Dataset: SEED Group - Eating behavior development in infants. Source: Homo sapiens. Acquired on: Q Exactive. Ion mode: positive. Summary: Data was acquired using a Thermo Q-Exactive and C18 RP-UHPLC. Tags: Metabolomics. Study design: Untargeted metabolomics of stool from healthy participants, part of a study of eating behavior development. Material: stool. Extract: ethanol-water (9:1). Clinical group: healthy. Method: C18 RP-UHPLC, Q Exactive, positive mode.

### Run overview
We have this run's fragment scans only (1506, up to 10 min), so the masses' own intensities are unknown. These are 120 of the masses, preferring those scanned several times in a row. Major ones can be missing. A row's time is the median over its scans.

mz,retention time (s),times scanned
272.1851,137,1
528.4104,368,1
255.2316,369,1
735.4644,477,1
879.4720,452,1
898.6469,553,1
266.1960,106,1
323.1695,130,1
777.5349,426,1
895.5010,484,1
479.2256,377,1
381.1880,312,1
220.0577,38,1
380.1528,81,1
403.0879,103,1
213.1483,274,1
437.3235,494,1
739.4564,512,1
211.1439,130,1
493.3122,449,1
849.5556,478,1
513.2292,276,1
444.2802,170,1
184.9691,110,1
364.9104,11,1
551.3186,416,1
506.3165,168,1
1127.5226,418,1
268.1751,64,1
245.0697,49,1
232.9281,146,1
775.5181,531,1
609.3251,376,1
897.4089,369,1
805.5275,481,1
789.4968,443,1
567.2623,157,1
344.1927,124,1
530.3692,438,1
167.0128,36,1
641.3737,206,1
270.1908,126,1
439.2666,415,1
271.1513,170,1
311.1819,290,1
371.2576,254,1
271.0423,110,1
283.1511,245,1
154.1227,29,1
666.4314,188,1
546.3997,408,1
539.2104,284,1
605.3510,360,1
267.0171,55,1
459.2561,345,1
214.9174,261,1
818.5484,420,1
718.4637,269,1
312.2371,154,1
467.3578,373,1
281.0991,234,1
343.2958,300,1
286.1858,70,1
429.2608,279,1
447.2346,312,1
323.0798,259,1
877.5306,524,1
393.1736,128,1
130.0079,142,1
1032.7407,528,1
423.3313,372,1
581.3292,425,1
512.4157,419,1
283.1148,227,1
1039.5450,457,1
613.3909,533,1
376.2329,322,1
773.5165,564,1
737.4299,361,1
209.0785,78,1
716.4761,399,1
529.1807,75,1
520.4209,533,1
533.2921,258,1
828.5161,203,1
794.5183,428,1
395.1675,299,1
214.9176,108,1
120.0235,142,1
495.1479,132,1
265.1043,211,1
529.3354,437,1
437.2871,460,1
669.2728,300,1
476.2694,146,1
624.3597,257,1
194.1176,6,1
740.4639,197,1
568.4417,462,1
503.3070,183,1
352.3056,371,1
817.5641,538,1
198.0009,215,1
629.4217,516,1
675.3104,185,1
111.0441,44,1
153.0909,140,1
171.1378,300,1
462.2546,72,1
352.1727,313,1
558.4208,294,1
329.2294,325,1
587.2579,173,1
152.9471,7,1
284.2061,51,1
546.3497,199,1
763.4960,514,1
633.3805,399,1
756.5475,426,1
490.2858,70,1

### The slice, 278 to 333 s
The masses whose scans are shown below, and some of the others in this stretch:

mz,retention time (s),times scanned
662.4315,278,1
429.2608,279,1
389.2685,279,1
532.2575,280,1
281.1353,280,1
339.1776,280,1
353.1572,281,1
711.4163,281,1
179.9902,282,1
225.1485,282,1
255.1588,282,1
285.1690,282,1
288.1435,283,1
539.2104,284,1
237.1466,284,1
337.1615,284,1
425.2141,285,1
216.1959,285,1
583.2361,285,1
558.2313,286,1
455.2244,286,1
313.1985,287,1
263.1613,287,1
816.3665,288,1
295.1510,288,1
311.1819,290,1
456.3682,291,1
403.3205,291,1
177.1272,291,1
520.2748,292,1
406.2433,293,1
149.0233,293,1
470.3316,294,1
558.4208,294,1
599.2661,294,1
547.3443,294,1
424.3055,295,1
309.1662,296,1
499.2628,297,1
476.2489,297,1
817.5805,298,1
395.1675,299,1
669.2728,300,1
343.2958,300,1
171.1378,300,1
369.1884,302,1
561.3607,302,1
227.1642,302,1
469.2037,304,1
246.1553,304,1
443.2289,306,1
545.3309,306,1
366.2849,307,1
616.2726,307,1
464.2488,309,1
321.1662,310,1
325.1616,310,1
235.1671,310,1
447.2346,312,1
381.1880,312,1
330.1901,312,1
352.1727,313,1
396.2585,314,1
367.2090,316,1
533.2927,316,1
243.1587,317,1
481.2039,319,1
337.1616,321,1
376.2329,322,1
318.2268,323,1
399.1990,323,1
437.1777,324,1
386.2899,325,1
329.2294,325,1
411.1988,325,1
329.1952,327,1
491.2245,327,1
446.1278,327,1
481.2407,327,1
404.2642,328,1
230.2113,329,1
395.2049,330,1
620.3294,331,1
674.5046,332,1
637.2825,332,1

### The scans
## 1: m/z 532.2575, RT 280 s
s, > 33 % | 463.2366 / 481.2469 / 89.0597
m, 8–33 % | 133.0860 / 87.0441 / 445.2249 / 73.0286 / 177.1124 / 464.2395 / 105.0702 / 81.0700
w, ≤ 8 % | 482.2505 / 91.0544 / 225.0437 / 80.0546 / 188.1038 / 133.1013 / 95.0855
Ion formula probably C25H42NO9S+. A better scan would help confirm this.
Assigned peaks: 73.0286 = C3H5O2+; 81.0700 = C6H9+; 87.0441 = C4H7O2+; 89.0597 = C4H9O2+; 91.0544 = C7H7+; 95.0855 = C7H11+; 105.0702 = C8H9+; 177.1124 = C8H17O4+; 225.0437 = C7H13O6S+; 445.2249 = C22H37O7S+ loss of C3H5NO2; 463.2366 = C22H39O8S+ loss of C3H3NO

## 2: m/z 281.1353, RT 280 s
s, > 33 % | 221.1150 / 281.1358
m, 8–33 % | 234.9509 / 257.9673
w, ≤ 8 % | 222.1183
Likely metal adduct ion.

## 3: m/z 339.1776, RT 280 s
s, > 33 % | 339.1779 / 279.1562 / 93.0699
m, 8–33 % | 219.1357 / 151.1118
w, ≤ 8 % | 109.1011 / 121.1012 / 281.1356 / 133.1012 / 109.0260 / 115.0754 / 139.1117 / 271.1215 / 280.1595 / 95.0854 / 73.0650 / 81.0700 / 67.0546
Ion C16H28NaO6+, likely [M+Na]+ of C16H28O6; structure open.
Assigned peaks: 67.0546 = C5H7+; 73.0650 = C4H9O+; 81.0700 = C6H9+; 93.0699 = C7H9+; 95.0854 = C7H11+; 109.0260 = C4H6NaO2+; 109.1011 = C8H13+; 115.0754 = C6H11O2+; 121.1012 = C9H13+; 139.1117 = C9H15O+; 151.1118 = C10H15O+; 219.1357 = C12H20NaO2+; 279.1562 = C14H24NaO4+ loss of C2H4O2; 281.1356 = C13H22NaO5+ loss of C3H6O; 339.1779 = C16H28NaO6+ (precursor)

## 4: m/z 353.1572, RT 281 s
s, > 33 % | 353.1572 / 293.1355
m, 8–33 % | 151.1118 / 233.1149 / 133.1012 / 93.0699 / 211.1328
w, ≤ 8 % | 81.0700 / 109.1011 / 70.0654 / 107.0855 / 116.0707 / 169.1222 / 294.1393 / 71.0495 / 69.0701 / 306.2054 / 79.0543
Mass differences fit C2H4O2 to 293.1355. Fragments with one fitting formula: 169.1222 C10H17O2+, 151.1118 C10H15O+, 116.0707 C5H10NO2+, 109.1011 C8H13+, 107.0855 C8H11+, 93.0699 C7H9+, 81.0700 C6H9+, 79.0543 C6H7+, 71.0495 C4H7O+, 70.0654 C4H8N+, 69.0701 C5H9+. No formula scored well. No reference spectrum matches.

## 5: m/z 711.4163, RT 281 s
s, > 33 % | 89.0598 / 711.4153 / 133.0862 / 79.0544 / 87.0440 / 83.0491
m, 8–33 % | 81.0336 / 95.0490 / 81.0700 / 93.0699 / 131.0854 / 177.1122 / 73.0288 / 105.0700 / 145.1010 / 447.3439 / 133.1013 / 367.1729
Ion C32H64NaO15+, likely [M+Na]+ of C32H64O15; structure open. This ion alone may not settle the call.
Assigned peaks: 73.0288 = C3H5O2+; 79.0544 = C6H7+; 81.0336 = C5H5O+; 81.0700 = C6H9+; 83.0491 = C5H7O+; 87.0440 = C4H7O2+; 89.0598 = C4H9O2+; 93.0699 = C7H9+; 95.0490 = C6H7O+; 105.0700 = C8H9+; 131.0854 = C10H11+; 145.1010 = C11H13+; 177.1122 = C8H17O4+; 711.4153 = C32H64NaO15+ (precursor)

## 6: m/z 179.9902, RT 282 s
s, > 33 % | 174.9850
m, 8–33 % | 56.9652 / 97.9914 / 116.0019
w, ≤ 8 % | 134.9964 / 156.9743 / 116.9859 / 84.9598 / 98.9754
Likely inorganic or metal-containing ion.

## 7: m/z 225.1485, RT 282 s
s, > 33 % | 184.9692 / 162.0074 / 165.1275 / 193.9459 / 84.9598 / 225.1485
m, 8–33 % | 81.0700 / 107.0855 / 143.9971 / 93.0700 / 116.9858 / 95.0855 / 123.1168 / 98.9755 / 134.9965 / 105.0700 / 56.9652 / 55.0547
Ion formula probably C13H21O3+. Much of the strong signal is not assigned to this ion.

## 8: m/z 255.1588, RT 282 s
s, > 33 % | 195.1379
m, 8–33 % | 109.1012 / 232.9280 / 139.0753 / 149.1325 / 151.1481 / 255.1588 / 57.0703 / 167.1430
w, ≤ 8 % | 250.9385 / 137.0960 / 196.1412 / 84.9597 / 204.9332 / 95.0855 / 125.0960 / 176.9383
Ion C14H23O4+, likely [M+H]+ of C14H22O4; structure open.
Assigned peaks: 57.0703 = C4H9+; 95.0855 = C7H11+; 109.1012 = C8H13+; 125.0960 = C8H13O+; 137.0960 = C9H13O+; 139.0753 = C8H11O2+; 149.1325 = C11H17+; 151.1481 = C11H19+; 167.1430 = C11H19O+ loss of C3H4O3; 195.1379 = C12H19O2+ loss of C2H4O2; 255.1588 = C14H23O4+ (precursor)

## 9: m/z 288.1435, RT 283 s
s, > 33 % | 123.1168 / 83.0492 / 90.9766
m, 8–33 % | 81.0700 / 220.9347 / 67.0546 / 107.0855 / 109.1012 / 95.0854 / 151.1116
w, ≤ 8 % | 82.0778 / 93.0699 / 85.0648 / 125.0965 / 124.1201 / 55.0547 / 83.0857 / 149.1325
Ion formula probably C13H22NO6+.
Assigned peaks: 55.0547 = C4H7+; 67.0546 = C5H7+; 81.0700 = C6H9+; 83.0492 = C5H7O+; 83.0857 = C6H11+; 85.0648 = C5H9O+; 93.0699 = C7H9+; 95.0854 = C7H11+; 107.0855 = C8H11+; 109.1012 = C8H13+; 123.1168 = C9H15+; 125.0965 = C8H13O+; 149.1325 = C11H17+; 151.1116 = C10H15O+

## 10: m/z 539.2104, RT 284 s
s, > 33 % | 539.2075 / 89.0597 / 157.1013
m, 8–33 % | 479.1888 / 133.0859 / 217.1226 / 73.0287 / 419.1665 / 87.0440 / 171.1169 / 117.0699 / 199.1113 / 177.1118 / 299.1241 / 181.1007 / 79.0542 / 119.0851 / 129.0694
Ion formula probably C24H36NaO12+.
Assigned peaks: 73.0287 = C3H5O2+; 79.0542 = C6H7+; 87.0440 = C4H7O2+; 89.0597 = C4H9O2+; 117.0699 = C9H9+; 119.0851 = C9H11+; 129.0694 = C10H9+; 157.1013 = C12H13+; 171.1169 = C13H15+; 177.1118 = C8H17O4+; 181.1007 = C14H13+; 199.1113 = C14H15O+; 217.1226 = C14H17O2+; 299.1241 = C16H20NaO4+; 419.1665 = C20H28NaO8+; 479.1888 = C22H32NaO10+ loss of C2H4O2; 539.2075 = C24H36NaO12+ (precursor)

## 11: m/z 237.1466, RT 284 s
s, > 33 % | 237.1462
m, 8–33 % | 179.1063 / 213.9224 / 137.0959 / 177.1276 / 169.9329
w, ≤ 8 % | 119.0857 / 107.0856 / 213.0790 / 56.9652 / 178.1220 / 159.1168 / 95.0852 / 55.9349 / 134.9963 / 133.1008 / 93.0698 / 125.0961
Ion formula probably C12H22NaO3+. This spectrum alone may not be enough to confirm it.
Assigned peaks: 93.0698 = C7H9+; 95.0852 = C7H11+; 107.0856 = C8H11+; 119.0857 = C9H11+; 125.0961 = C8H13O+; 137.0959 = C9H13O+; 159.1168 = C12H15+; 177.1276 = C12H17O+; 237.1462 = C12H22NaO3+ (precursor)

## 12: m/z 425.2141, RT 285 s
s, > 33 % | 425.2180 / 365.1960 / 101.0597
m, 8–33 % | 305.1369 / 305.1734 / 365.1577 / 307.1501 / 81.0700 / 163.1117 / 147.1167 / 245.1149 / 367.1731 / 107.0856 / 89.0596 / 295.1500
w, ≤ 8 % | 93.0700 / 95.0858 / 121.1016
Fragments with one fitting formula: 163.1117 C11H15O+, 147.1167 C11H15+, 121.1016 C9H13+, 107.0856 C8H11+, 101.0597 C5H9O2+, 95.0858 C7H11+, 93.0700 C7H9+, 89.0596 C4H9O2+, 81.0700 C6H9+. Possible markers: 89.0596 (polyethylene glycol unit). No formula scored well. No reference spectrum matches.

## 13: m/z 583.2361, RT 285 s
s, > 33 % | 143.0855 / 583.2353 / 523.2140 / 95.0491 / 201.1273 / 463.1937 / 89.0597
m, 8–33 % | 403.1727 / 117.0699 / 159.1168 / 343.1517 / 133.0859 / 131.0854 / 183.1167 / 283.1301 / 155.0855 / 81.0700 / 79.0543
Ion formula probably C26H40NaO13+.
Assigned peaks: 79.0543 = C6H7+; 81.0700 = C6H9+; 89.0597 = C4H9O2+; 95.0491 = C6H7O+; 117.0699 = C9H9+; 131.0854 = C10H11+; 143.0855 = C11H11+; 155.0855 = C12H11+; 159.1168 = C12H15+; 183.1167 = C14H15+; 201.1273 = C14H17O+; 283.1301 = C16H20NaO3+; 343.1517 = C18H24NaO5+; 403.1727 = C20H28NaO7+; 463.1937 = C22H32NaO9+; 523.2140 = C24H36NaO11+ loss of C2H4O2; 583.2353 = C26H40NaO13+ (precursor)

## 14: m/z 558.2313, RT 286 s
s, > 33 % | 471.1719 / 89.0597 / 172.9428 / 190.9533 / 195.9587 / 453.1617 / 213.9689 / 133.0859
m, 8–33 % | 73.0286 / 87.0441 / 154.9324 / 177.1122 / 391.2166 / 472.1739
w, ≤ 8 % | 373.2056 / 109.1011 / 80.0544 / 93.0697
Fragments with one fitting formula: 109.1011 C8H13+, 93.0697 C7H9+, 89.0597 C4H9O2+, 87.0441 C4H7O2+, 73.0286 C3H5O2+. Possible markers: 89.0597 (polyethylene glycol unit). No formula scored well. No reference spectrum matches.

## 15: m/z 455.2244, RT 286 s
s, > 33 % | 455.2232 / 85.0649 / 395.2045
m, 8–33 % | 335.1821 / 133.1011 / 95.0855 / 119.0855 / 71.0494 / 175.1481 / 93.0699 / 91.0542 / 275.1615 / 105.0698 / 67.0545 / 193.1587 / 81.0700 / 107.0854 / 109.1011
Ion C21H36NaO9+, likely [M+Na]+ of C21H36O9; structure open.
Assigned peaks: 67.0545 = C5H7+; 71.0494 = C4H7O+; 81.0700 = C6H9+; 85.0649 = C5H9O+; 91.0542 = C7H7+; 93.0699 = C7H9+; 95.0855 = C7H11+; 105.0698 = C8H9+; 107.0854 = C8H11+; 109.1011 = C8H13+; 119.0855 = C9H11+; 175.1481 = C13H19+; 193.1587 = C13H21O+; 275.1615 = C15H24NaO3+; 335.1821 = C17H28NaO5+; 395.2045 = C19H32NaO7+ loss of C2H4O2; 455.2232 = C21H36NaO9+ (precursor)

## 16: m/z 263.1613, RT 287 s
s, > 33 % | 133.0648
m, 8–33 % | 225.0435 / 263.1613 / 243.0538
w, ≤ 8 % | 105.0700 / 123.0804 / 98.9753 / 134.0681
The ion is C14H24NaO3+. This ion alone may not settle the call.
Assigned peaks: 105.0700 = C8H9+; 123.0804 = C8H11O+; 133.0648 = C9H9O+; 263.1613 = C14H24NaO3+ (precursor)

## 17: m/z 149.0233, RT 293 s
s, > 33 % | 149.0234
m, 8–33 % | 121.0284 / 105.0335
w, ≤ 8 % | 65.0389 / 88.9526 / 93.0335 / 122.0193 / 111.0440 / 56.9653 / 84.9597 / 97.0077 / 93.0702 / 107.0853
The ion is C8H5O3+.
Assigned peaks: 65.0389 = C5H5+ loss of C3O3; 93.0335 = C6H5O+ loss of C2O2; 105.0335 = C7H5O+ loss of CO2; 121.0284 = C7H5O2+ loss of CO; 149.0234 = C8H5O3+ (precursor)

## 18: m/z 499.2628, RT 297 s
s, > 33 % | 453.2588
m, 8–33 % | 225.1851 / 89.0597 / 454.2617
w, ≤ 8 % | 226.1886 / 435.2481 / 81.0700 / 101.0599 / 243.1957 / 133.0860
Mass differences fit CH2O2 to 453.2588. Tentative formulas, best first: C28H39N2O4S+ 0.68. Top candidate: [M+H]+ of C28H38N2O4S. Assuming C28H39N2O4S+: fragment formulas: 453.2588 C27H37N2O2S+, 435.2481 C27H35N2OS+, 243.1957 C14H27O3+, 225.1851 C14H25O2+, 101.0599 C5H9O2+, 81.0700 C6H9+. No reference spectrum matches.

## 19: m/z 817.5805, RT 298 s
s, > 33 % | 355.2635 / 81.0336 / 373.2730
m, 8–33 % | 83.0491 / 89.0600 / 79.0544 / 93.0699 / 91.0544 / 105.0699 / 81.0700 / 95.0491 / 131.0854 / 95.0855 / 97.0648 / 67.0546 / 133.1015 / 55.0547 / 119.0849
Ion formula probably C48H81O10+.
Assigned peaks: 55.0547 = C4H7+; 67.0546 = C5H7+; 79.0544 = C6H7+; 81.0336 = C5H5O+; 81.0700 = C6H9+; 83.0491 = C5H7O+; 91.0544 = C7H7+; 93.0699 = C7H9+; 95.0491 = C6H7O+; 95.0855 = C7H11+; 97.0648 = C6H9O+; 105.0699 = C8H9+; 119.0849 = C9H11+; 131.0854 = C10H11+; 355.2635 = C24H35O2+; 373.2730 = C24H37O3+

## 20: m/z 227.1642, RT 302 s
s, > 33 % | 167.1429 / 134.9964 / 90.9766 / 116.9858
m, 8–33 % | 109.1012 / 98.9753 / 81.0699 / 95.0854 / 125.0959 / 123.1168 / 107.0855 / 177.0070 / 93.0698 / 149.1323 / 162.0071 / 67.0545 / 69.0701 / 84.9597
Ion C13H23O3+, likely [M+H]+ of C13H22O3; structure open.
Assigned peaks: 67.0545 = C5H7+; 69.0701 = C5H9+; 81.0699 = C6H9+; 93.0698 = C7H9+; 95.0854 = C7H11+; 107.0855 = C8H11+; 109.1012 = C8H13+; 123.1168 = C9H15+; 125.0959 = C8H13O+; 149.1323 = C11H17+ loss of C2H6O3; 167.1429 = C11H19O+ loss of C2H4O2

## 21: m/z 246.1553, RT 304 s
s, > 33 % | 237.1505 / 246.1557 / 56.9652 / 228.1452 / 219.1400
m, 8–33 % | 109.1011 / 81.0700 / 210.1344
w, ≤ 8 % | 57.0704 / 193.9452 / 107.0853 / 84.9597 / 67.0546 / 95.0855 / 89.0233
Mass differences fit H2O to 228.1452, 2 H2O to 210.1344. No formula scored well. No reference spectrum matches.

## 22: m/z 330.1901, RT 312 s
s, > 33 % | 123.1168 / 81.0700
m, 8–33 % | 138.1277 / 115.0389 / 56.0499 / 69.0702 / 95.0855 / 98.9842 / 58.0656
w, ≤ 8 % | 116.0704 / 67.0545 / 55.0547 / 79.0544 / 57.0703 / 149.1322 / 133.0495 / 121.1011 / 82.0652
Ion C16H28NO6+, likely [M+H]+ of C16H27NO6; structure open. Class: Fatty Acyls.
Assigned peaks: 55.0547 = C4H7+; 56.0499 = C3H6N+; 57.0703 = C4H9+; 58.0656 = C3H8N+; 67.0545 = C5H7+; 69.0702 = C5H9+; 79.0544 = C6H7+; 81.0700 = C6H9+; 82.0652 = C5H8N+; 95.0855 = C7H11+; 115.0389 = C5H7O3+; 116.0704 = C5H10NO2+; 121.1011 = C9H13+; 123.1168 = C9H15+; 133.0495 = C5H9O4+; 138.1277 = C9H16N+; 149.1322 = C11H17+

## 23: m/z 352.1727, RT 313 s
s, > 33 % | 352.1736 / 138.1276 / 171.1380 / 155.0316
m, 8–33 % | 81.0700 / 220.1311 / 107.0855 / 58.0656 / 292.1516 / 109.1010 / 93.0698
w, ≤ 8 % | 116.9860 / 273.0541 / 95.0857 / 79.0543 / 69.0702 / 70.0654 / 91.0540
Elutes with scan 22, and together they fit one molecule, C16H27NO6, as [M+H]+ there and [M+Na]+ here. So this ion is probably C16H27NNaO6+.
Assigned peaks: 58.0656 = C3H8N+; 69.0702 = C5H9+; 70.0654 = C4H8N+; 79.0543 = C6H7+; 81.0700 = C6H9+; 91.0540 = C7H7+; 93.0698 = C7H9+; 95.0857 = C7H11+; 107.0855 = C8H11+; 109.1010 = C8H13+; 138.1276 = C9H16N+; 155.0316 = C5H8NaO4+; 171.1380 = C10H19O2+; 220.1311 = C11H19NNaO2+; 292.1516 = C14H23NNaO4+ loss of C2H4O2; 352.1736 = C16H27NNaO6+ (precursor)

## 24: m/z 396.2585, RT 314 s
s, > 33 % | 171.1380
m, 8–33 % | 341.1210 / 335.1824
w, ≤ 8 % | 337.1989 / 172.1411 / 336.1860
Tentatively CCCCCCCC(=O)OCCOCCOCCOCCOCC(=O)O (C18H34O8, [M+NH4]+).
Candidates for C18H34O8 [M+NH4]+, with the chance of each: CCCCCCCC(=O)OCCOCCOCCOCCOCC(=O)O: 0.51; CCCCC(CC)C(=O)OCCOCCOCCOCCOCC(=O)O: 0.03; none of these: 0.46
Assigned peaks: 171.1380 = C10H19O2+

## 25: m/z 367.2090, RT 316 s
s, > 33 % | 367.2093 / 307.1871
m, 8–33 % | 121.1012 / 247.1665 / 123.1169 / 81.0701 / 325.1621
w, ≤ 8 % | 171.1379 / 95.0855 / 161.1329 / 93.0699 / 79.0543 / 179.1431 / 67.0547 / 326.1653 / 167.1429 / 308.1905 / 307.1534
Ion C18H32NaO6+, likely [M+Na]+ of C18H32O6; structure open.
Assigned peaks: 67.0547 = C5H7+; 79.0543 = C6H7+; 81.0701 = C6H9+; 93.0699 = C7H9+; 95.0855 = C7H11+; 121.1012 = C9H13+; 123.1169 = C9H15+; 161.1329 = C12H17+; 167.1429 = C11H19O+; 171.1379 = C10H19O2+; 179.1431 = C12H19O+; 247.1665 = C14H24NaO2+; 307.1871 = C16H28NaO4+ loss of C2H4O2; 325.1621 = C15H26NaO6+ loss of C3H6; 367.2093 = C18H32NaO6+ (precursor)

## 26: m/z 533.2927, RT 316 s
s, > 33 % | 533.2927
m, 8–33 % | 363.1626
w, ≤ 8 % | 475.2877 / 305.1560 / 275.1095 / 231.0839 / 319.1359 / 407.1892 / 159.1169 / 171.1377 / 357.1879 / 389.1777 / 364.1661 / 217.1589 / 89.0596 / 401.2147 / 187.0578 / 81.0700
Ion C24H46NaO11+, likely [M+Na]+ of C24H46O11; structure open.
Candidates for C24H46O11 [M+Na]+, with the chance of each: CCCCCCCC(=O)OCCOCCOCCOCCOCCOCCOCCOCC(=O)O: 0.35; CCCCC(CC)C(=O)OCCOCCOCCOCCOCCOCCOCCOCC(=O)O: 0.22; none of these: 0.43
Assigned peaks: 81.0700 = C6H9+; 89.0596 = C4H9O2+; 159.1169 = C12H15+; 171.1377 = C10H19O2+; 187.0578 = C6H12NaO5+; 217.1589 = C15H21O+; 231.0839 = C8H16NaO6+; 275.1095 = C10H20NaO7+; 305.1560 = C12H26NaO7+; 319.1359 = C12H24NaO8+; 357.1879 = C16H30NaO7+; 363.1626 = C14H28NaO9+; 389.1777 = C16H30NaO9+; 401.2147 = C18H34NaO8+; 407.1892 = C16H32NaO10+; 475.2877 = C22H44NaO9+ loss of C2H2O2; 533.2927 = C24H46NaO11+ (precursor)

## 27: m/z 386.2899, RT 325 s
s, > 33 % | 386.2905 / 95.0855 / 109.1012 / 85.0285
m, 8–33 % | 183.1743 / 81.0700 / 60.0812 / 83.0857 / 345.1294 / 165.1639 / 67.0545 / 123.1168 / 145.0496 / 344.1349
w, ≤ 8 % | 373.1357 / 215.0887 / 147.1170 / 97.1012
Level 3: CAR 14:1;O | C21H39NO5 | [M+H]+.
Assigned peaks: 60.0812 = C3H10N+; 67.0545 = C5H7+; 81.0700 = C6H9+; 83.0857 = C6H11+; 85.0285 = C4H5O2+; 95.0855 = C7H11+; 97.1012 = C7H13+; 109.1012 = C8H13+; 123.1168 = C9H15+; 145.0496 = C6H9O4+; 147.1170 = C11H15+; 165.1639 = C12H21+; 183.1743 = C12H23O+; 386.2905 = C21H40NO5+ (precursor)

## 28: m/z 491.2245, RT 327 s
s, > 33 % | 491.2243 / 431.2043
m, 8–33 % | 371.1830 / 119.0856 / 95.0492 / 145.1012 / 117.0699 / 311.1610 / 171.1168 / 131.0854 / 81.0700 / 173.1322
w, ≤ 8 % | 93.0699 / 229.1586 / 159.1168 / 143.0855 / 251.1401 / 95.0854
Ion C24H36NaO9+, likely [M+Na]+ of C24H36O9; structure open.
Assigned peaks: 81.0700 = C6H9+; 93.0699 = C7H9+; 95.0492 = C6H7O+; 95.0854 = C7H11+; 117.0699 = C9H9+; 119.0856 = C9H11+; 131.0854 = C10H11+; 143.0855 = C11H11+; 145.1012 = C11H13+; 159.1168 = C12H15+; 171.1168 = C13H15+; 173.1322 = C13H17+; 229.1586 = C16H21O+; 251.1401 = C16H20NaO+; 311.1610 = C18H24NaO3+; 371.1830 = C20H28NaO5+; 431.2043 = C22H32NaO7+ loss of C2H4O2; 491.2243 = C24H36NaO9+ (precursor)

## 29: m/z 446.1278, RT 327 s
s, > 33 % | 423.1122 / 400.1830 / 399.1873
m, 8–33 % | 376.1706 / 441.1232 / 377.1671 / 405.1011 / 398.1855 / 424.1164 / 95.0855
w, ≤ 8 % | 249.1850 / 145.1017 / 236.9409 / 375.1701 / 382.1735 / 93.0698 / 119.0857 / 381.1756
Fragments with one fitting formula: 145.1017 C11H13+, 119.0857 C9H11+, 95.0855 C7H11+, 93.0698 C7H9+. No formula scored well. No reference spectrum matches.

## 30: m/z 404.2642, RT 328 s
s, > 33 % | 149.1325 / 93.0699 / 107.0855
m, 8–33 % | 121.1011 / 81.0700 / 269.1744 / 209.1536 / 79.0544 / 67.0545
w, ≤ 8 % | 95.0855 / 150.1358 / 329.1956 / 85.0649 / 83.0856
Ion C20H38NO7+, likely [M+NH4]+ of C20H34O7; structure open. This ion alone may not settle the call.
Assigned peaks: 67.0545 = C5H7+; 79.0544 = C6H7+; 81.0700 = C6H9+; 83.0856 = C6H11+; 85.0649 = C5H9O+; 93.0699 = C7H9+; 95.0855 = C7H11+; 107.0855 = C8H11+; 121.1011 = C9H13+; 149.1325 = C11H17+; 209.1536 = C13H21O2+; 269.1744 = C15H25O4+; 329.1956 = C17H29O6+ loss of C3H9NO

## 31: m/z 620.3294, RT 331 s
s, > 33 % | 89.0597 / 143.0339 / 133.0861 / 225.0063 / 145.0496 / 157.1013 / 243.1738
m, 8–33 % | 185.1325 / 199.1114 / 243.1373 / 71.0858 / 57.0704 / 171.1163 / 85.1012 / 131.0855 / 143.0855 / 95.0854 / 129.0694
Ion C26H54NO13S+, likely [M+NH4]+ of C26H50O13S; structure open. A better scan would help confirm this.
Assigned peaks: 57.0704 = C4H9+; 71.0858 = C5H11+; 85.1012 = C6H13+; 89.0597 = C4H9O2+; 95.0854 = C7H11+; 129.0694 = C10H9+; 131.0855 = C10H11+; 143.0339 = C6H7O4+; 143.0855 = C11H11+; 145.0496 = C6H9O4+; 157.1013 = C12H13+; 171.1163 = C13H15+; 185.1325 = C14H17+; 199.1114 = C14H15O+; 225.0063 = C6H9O7S+; 243.1373 = C16H19O2+; 243.1738 = C17H23O+

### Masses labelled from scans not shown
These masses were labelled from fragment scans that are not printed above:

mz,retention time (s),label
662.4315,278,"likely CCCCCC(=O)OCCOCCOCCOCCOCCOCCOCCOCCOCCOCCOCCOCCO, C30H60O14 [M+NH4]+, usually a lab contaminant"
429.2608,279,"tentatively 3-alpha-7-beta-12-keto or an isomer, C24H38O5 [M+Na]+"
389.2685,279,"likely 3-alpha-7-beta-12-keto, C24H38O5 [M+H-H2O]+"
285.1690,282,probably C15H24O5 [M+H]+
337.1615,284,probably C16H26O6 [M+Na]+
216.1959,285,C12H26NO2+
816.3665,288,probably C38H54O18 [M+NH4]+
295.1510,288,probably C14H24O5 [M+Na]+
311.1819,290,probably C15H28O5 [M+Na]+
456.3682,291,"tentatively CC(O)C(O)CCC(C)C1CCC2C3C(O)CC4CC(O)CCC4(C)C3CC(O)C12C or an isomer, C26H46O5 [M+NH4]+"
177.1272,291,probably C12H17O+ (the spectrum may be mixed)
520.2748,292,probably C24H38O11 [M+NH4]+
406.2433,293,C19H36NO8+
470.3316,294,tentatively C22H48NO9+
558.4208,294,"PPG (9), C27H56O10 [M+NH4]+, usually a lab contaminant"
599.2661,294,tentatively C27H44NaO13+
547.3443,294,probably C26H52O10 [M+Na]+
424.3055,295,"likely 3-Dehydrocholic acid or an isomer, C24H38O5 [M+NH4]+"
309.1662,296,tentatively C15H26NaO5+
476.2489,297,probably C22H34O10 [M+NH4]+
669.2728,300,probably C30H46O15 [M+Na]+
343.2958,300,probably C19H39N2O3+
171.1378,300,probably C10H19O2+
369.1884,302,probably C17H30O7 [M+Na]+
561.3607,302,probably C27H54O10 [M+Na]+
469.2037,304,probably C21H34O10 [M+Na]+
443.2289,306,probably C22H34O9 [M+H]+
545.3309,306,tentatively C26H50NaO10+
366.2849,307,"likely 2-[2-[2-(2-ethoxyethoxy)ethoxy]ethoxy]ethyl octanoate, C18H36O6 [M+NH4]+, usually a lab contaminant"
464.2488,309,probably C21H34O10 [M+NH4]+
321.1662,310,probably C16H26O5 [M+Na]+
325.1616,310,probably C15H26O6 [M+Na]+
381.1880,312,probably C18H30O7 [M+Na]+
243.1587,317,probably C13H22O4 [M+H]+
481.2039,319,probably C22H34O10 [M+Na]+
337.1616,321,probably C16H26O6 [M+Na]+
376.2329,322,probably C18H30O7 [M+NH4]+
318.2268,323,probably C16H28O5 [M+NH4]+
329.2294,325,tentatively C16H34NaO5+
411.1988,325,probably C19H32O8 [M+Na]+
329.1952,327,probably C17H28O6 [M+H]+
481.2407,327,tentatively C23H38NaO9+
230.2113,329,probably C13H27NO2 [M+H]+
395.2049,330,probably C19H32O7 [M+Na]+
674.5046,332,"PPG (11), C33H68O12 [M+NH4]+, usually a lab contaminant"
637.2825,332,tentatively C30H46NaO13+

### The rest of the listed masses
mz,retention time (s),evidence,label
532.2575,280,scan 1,tentatively C25H42NO9S+
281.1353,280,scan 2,probably a metal adduct ion
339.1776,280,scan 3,probably C16H28O6 [M+Na]+
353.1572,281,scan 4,unassigned
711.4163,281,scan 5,probably C32H64O15 [M+Na]+
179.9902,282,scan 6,probably an inorganic or metal-containing ion
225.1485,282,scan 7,tentatively C13H21O3+ (the spectrum may be mixed)
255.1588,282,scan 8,probably C14H22O4 [M+H]+
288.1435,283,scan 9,tentatively C13H22NO6+
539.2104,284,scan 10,tentatively C24H36NaO12+
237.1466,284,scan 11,tentatively C12H22NaO3+
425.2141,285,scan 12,unassigned
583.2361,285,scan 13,tentatively C26H40NaO13+
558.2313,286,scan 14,unassigned
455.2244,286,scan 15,probably C21H36O9 [M+Na]+
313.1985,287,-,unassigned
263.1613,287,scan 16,probably C14H24NaO3+
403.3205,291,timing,probably [M+H-2H2O]+ of the molecule that gives 456.3682 (C26H46O5)
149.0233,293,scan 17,C8H5O3+
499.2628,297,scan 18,unassigned
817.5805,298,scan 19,tentatively C48H81O10+
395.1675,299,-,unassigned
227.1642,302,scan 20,probably C13H22O3 [M+H]+
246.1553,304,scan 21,unassigned
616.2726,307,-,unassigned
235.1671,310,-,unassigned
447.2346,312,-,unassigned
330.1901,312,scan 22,probably C16H27NO6 [M+H]+
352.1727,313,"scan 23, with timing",probably [M+Na]+ of the molecule that gives 330.1901 (C16H27NO6)
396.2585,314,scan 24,"tentatively CCCCCCCC(=O)OCCOCCOCCOCCOCC(=O)O, C18H34O8 [M+NH4]+, usually a lab contaminant"
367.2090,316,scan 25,probably C18H32O6 [M+Na]+
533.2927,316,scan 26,probably C24H46O11 [M+Na]+
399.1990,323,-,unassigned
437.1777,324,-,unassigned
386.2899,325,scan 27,"CAR 14:1;O, C21H39NO5 [M+H]+"
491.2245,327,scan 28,probably C24H36O9 [M+Na]+
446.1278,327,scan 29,unassigned
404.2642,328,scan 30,probably C20H34O7 [M+NH4]+
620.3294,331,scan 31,probably C26H50O13S [M+NH4]+

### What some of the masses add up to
- At 291 s, 2 masses probably come from one molecule, tentatively CC(O)C(O)CCC(C)C1CCC2C3C(O)CC4CC(O)CCC4(C)C3CC(O)C12C or an isomer (C26H46O5): 456.3682 [M+NH4]+ and 403.3205 [M+H-2H2O]+.
- At 312 s, 2 masses probably come from one molecule, C16H27NO6: 330.1901 [M+H]+ and 352.1727 [M+Na]+.